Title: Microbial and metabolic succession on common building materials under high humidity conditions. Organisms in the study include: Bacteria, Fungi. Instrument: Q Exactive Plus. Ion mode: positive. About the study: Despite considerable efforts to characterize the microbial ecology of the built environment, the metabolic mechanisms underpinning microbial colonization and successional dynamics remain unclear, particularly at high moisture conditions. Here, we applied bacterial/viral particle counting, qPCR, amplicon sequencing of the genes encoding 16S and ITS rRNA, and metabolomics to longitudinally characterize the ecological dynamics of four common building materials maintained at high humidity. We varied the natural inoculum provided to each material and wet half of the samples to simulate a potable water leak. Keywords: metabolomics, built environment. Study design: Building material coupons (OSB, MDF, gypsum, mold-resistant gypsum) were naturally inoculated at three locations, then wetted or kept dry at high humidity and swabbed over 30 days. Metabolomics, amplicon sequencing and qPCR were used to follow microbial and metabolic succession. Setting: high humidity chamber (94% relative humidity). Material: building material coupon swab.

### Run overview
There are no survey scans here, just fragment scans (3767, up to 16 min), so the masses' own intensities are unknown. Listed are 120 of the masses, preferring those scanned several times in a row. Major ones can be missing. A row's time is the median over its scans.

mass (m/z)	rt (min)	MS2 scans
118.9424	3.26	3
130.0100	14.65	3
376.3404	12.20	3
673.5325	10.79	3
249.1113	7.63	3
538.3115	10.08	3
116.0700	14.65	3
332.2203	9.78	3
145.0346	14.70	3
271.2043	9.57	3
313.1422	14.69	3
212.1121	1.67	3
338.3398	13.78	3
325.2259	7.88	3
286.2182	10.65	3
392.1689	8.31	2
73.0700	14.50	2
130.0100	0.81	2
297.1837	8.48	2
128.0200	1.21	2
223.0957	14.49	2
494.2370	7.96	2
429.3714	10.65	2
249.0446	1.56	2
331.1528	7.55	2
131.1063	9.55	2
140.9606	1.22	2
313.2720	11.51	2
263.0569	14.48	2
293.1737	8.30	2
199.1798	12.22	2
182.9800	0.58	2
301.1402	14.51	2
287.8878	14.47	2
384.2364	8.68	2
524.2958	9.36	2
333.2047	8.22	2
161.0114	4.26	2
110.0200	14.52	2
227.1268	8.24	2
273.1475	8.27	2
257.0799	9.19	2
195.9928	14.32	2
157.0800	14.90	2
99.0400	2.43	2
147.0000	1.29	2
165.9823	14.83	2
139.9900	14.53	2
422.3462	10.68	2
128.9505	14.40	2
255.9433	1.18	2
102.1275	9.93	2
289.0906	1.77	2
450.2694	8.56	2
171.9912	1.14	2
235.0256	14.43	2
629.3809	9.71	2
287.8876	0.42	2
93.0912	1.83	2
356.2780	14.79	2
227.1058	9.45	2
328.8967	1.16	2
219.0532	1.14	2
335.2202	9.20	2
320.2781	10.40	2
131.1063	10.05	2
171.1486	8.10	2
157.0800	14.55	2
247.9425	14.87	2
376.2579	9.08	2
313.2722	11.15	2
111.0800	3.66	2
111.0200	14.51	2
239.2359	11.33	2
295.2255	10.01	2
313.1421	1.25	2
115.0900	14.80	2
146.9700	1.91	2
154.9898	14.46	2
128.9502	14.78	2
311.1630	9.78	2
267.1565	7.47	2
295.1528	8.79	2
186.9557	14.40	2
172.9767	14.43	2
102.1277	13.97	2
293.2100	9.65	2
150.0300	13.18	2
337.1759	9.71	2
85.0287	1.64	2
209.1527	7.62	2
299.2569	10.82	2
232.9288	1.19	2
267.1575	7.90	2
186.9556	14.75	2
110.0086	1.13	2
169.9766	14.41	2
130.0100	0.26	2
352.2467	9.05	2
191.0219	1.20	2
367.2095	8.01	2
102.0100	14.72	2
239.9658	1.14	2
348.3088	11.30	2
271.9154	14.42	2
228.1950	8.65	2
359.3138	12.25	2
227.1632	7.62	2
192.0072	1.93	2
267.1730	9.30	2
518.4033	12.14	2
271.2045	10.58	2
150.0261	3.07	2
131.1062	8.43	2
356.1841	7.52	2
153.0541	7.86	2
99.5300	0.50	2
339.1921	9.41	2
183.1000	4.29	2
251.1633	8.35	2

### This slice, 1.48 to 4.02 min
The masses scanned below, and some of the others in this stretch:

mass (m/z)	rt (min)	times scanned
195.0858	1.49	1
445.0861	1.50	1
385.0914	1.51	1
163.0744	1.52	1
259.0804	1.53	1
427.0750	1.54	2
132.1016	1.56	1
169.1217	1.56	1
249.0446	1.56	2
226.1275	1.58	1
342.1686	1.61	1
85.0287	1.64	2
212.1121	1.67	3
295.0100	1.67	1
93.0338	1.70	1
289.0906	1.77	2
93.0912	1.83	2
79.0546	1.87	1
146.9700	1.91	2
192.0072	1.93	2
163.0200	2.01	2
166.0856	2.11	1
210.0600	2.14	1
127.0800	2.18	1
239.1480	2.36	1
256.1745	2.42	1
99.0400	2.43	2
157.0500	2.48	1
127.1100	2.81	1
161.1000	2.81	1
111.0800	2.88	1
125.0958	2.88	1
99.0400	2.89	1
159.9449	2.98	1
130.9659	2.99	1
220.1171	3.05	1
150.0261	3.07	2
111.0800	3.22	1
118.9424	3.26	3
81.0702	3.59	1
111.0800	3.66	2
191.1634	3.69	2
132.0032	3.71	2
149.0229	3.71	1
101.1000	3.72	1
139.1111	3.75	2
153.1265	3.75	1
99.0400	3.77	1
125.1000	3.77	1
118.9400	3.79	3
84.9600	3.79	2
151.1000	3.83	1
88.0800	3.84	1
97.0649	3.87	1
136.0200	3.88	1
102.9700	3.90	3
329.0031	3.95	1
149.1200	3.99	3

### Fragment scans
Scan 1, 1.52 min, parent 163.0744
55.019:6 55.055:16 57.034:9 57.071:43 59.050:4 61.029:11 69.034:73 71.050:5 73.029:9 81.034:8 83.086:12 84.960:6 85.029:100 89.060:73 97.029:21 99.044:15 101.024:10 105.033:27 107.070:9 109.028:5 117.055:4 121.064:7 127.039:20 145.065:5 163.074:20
The ion is C10H11O2+. Possibly formed in the source.
Peak assignments: 55.019 C3H3O+ | 55.055 C4H7+ | 57.034 C3H5O+ | 59.050 C3H7O+ | 61.029 C2H5O2+ | 69.034 C4H5O+ (C6H6O lost) | 71.050 C4H7O+ (C6H4O lost) | 73.029 C3H5O2+ (C7H6 lost) | 81.034 C5H5O+ (C5H6O lost) | 85.029 C4H5O2+ (C6H6 lost) | 97.029 C5H5O2+ (C5H6 lost) | 99.044 C5H7O2+ (C5H4 lost) | 105.033 C7H5O+ (C3H6O lost) | 109.028 C6H5O2+ (C4H6 lost) | 121.064 C8H9O+ (C2H2O lost) | 145.065 C10H9O+ (H2O lost) | 163.074 C10H11O2+ precursor

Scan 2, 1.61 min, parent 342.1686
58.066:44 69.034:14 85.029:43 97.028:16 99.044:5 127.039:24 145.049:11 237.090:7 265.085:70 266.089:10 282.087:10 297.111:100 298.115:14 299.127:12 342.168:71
[M]+ of C20H24NO4. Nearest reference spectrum Magnoflorine, COc1ccc2c(c1O)-c1c(O)c(OC)cc3c1C(C2)[N+](C)(C)CC3; the fit is partial, so an isomer is as likely.
Peak assignments: 58.066 C3H8N+ | 237.090 C16H13O2+ | 265.085 C17H13O3+ | 282.087 C17H14O4+• | 297.111 C18H17O4+ (C2H7N lost) | 299.127 C18H19O4+ (C2H5N lost) | 342.168 C20H24NO4+ precursor

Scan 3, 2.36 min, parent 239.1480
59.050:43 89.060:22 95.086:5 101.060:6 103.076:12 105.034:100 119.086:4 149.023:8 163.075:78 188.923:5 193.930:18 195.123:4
[M+H]+ of C10H22O6; best candidate, uncertain: pentaethylene glycol, OCCOCCOCCOCCOCCO.
Candidates for C10H22O6 [M+H]+, with the chance of each: pentaethylene glycol, OCCOCCOCCOCCOCCO, p=0.51 | other, p=0.49
Peak assignments: 59.050 C3H7O+ | 89.060 C4H9O2+ | 95.086 C7H11+ | 101.060 C5H9O2+ | 103.076 C5H11O2+ | 105.034 C7H5O+ | 119.086 C9H11+ | 195.123 C8H19O5+ (C2H4O lost)

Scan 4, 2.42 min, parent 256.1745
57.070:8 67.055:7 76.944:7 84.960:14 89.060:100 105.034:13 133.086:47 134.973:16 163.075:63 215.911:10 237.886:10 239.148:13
Appears at about the same time as scan 3, and the two masses fit one molecule, C10H22O6, as [M+H]+ there and [M+NH4]+ here. That would make the ion C10H26NO6+.
Peak assignments: 57.070 C4H9+ | 67.055 C5H7+ | 89.060 C4H9O2+ | 105.034 C7H5O+ | 133.086 C6H13O3+ | 239.148 C10H23O6+ (NH3 lost)

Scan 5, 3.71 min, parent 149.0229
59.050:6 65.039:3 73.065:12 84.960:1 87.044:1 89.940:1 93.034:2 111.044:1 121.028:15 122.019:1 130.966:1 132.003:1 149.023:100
The ion is C8H5O3+. A better scan would help confirm this.
Peak assignments: 65.039 C5H5+ (C3O3 lost) | 93.034 C6H5O+ (C2O2 lost) | 121.028 C7H5O2+ (CO lost) | 149.023 C8H5O3+ precursor

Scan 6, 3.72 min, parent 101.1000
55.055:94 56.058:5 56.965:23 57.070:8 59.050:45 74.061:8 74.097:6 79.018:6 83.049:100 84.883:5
No confident match or formula.

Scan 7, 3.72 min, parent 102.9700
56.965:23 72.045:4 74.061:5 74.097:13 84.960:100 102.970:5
Reads as inorganic or metal-containing ion. A better scan would help confirm this.

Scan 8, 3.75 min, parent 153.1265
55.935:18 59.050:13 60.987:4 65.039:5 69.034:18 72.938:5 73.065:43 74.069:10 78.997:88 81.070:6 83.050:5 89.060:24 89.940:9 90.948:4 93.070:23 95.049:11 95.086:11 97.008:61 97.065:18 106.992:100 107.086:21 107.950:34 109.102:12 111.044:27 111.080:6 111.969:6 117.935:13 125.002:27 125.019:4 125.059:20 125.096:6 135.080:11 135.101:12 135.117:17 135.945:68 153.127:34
Ion C10H17O+, likely [M+H]+ of C10H16O; structure open. Some main peaks are unassigned, so the spectrum may be mixed.

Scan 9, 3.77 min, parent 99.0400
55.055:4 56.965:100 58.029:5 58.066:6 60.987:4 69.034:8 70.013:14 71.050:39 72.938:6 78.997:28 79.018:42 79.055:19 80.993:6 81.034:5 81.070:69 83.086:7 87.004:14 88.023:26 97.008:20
No annotation.

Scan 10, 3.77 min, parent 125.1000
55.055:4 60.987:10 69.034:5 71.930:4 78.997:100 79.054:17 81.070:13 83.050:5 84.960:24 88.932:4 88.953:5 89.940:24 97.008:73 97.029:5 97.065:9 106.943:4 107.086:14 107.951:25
No confident match or formula.

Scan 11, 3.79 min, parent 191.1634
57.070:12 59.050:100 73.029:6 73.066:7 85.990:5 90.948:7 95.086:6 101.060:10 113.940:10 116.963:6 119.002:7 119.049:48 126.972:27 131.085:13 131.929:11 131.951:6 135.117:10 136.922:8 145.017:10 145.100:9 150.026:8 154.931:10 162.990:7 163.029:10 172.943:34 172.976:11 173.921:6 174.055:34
Tentative composition C10H23O3+. Some main peaks are unassigned, so the spectrum may be mixed.

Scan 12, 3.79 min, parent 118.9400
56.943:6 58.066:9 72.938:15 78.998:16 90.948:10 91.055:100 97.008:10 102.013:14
No confident match or formula.

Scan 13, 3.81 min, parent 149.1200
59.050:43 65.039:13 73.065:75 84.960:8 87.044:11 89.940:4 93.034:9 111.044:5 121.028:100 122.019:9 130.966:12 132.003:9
Unassigned.

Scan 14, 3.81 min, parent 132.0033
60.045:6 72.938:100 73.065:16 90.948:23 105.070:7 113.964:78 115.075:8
Not annotated.

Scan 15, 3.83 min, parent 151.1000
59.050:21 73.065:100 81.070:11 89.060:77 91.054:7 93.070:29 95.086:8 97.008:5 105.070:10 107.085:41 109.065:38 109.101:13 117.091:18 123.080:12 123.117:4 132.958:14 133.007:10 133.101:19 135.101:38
By mass alone: 123.080 C8H11O+, 109.101 C8H13+, 109.065 C7H9O+, 107.085 C8H11+, 105.070 C8H9+, 95.086 C7H11+, 93.070 C7H9+, 91.054 C7H7+, 81.070 C6H9+.

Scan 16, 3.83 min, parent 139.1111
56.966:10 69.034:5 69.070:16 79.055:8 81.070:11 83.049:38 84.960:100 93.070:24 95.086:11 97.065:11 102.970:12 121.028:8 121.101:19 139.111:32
The ion is C9H15O+.
Candidates for C9H14O [M+H]+, with the chance of each: Trans,cis-2,6-Nonadienal, CCC=CCCC=CC=O, p=0.14 | 7-methyloct-6-en-1-yn-3-ol, C#CC(O)CCC=C(C)C, p=0.05 | CC(C)C1C=CC(=O)CC1, p=0.05 | other, p=0.76
Peak assignments: 69.034 C4H5O+ (C5H10 lost) | 69.070 C5H9+ (C4H6O lost) | 79.055 C6H7+ (C3H8O lost) | 81.070 C6H9+ (C3H6O lost) | 83.049 C5H7O+ (C4H8 lost) | 93.070 C7H9+ (C2H6O lost) | 95.086 C7H11+ (C2H4O lost) | 97.065 C6H9O+ (C3H6 lost) | 121.101 C9H13+ (H2O lost) | 139.111 C9H15O+ precursor

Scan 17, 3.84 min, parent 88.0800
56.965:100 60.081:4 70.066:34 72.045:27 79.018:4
Unassigned.

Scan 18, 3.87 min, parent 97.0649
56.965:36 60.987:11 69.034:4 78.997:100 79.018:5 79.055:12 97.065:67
Tentative composition C6H9O+. A better scan would help confirm this.

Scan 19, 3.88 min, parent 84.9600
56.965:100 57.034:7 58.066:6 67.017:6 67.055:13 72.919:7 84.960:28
Losses from the precursor: CO to 56.965.

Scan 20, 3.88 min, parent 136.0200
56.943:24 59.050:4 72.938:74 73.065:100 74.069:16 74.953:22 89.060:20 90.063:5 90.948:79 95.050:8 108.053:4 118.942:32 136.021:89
Not annotated.

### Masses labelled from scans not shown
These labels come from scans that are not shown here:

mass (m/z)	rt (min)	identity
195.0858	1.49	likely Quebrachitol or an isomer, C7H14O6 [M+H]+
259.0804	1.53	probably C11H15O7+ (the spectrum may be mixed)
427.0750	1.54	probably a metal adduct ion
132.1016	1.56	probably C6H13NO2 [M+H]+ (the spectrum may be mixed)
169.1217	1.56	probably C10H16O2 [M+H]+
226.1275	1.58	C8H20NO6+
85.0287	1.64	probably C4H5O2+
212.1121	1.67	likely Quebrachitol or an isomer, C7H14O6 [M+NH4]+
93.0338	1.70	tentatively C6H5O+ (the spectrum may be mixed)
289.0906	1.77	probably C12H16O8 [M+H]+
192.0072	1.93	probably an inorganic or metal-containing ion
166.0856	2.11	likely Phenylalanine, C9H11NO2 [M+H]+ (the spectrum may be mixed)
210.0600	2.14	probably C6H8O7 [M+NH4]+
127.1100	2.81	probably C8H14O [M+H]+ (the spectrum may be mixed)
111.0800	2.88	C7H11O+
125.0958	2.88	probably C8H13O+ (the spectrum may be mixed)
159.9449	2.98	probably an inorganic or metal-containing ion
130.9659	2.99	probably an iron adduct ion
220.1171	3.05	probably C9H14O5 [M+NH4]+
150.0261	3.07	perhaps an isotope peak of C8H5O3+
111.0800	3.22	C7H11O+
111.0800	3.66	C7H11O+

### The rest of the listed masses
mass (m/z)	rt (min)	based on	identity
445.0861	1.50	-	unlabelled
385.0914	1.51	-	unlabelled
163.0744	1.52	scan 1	C10H11O2+
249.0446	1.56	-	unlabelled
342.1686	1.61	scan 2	tentatively Magnoflorine or an isomer, C20H24NO4 [M]+
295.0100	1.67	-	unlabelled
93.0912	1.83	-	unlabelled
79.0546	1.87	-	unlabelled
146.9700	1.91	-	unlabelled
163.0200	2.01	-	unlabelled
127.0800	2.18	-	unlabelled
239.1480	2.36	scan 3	tentatively pentaethylene glycol, C10H22O6 [M+H]+, usually a lab contaminant
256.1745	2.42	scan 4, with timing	probably [M+NH4]+ of the molecule that gives 239.1480 (tentatively pentaethylene glycol), usually a lab contaminant
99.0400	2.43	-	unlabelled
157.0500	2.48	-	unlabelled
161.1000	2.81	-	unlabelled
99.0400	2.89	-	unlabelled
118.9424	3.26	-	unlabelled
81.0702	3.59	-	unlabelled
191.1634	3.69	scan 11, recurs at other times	tentatively C10H23O3+ (the spectrum may be mixed) (perhaps background, or a peak's tail)
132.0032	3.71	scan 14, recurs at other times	unlabelled (perhaps background, or a peak's tail)
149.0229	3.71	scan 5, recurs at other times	probably C8H5O3+ (perhaps background, or a peak's tail)
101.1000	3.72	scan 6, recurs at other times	unlabelled (perhaps background, or a peak's tail)
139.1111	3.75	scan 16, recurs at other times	C9H15O+ (perhaps background, or a peak's tail)
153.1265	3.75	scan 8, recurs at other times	probably C10H16O [M+H]+ (the spectrum may be mixed) (perhaps background, or a peak's tail)
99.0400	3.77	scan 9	unlabelled
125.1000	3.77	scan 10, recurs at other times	unlabelled (perhaps background, or a peak's tail)
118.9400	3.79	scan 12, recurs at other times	unlabelled (perhaps background, or a peak's tail)
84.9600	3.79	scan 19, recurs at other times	unlabelled (perhaps background, or a peak's tail)
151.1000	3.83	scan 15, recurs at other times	unlabelled (perhaps background, or a peak's tail)
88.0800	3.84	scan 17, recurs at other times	unlabelled (perhaps background, or a peak's tail)
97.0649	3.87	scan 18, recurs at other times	tentatively C6H9O+ (perhaps background, or a peak's tail)
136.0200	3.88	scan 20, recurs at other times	unlabelled (perhaps background, or a peak's tail)
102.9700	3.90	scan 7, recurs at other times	probably an inorganic or metal-containing ion (perhaps background, or a peak's tail)
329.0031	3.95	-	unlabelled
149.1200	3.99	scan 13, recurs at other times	unlabelled (perhaps background, or a peak's tail)

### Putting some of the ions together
- At 2.36 min, 2 masses probably come from one molecule, tentatively pentaethylene glycol (C10H22O6), usually a lab contaminant: 239.1480 [M+H]+ and 256.1745 [M+NH4]+.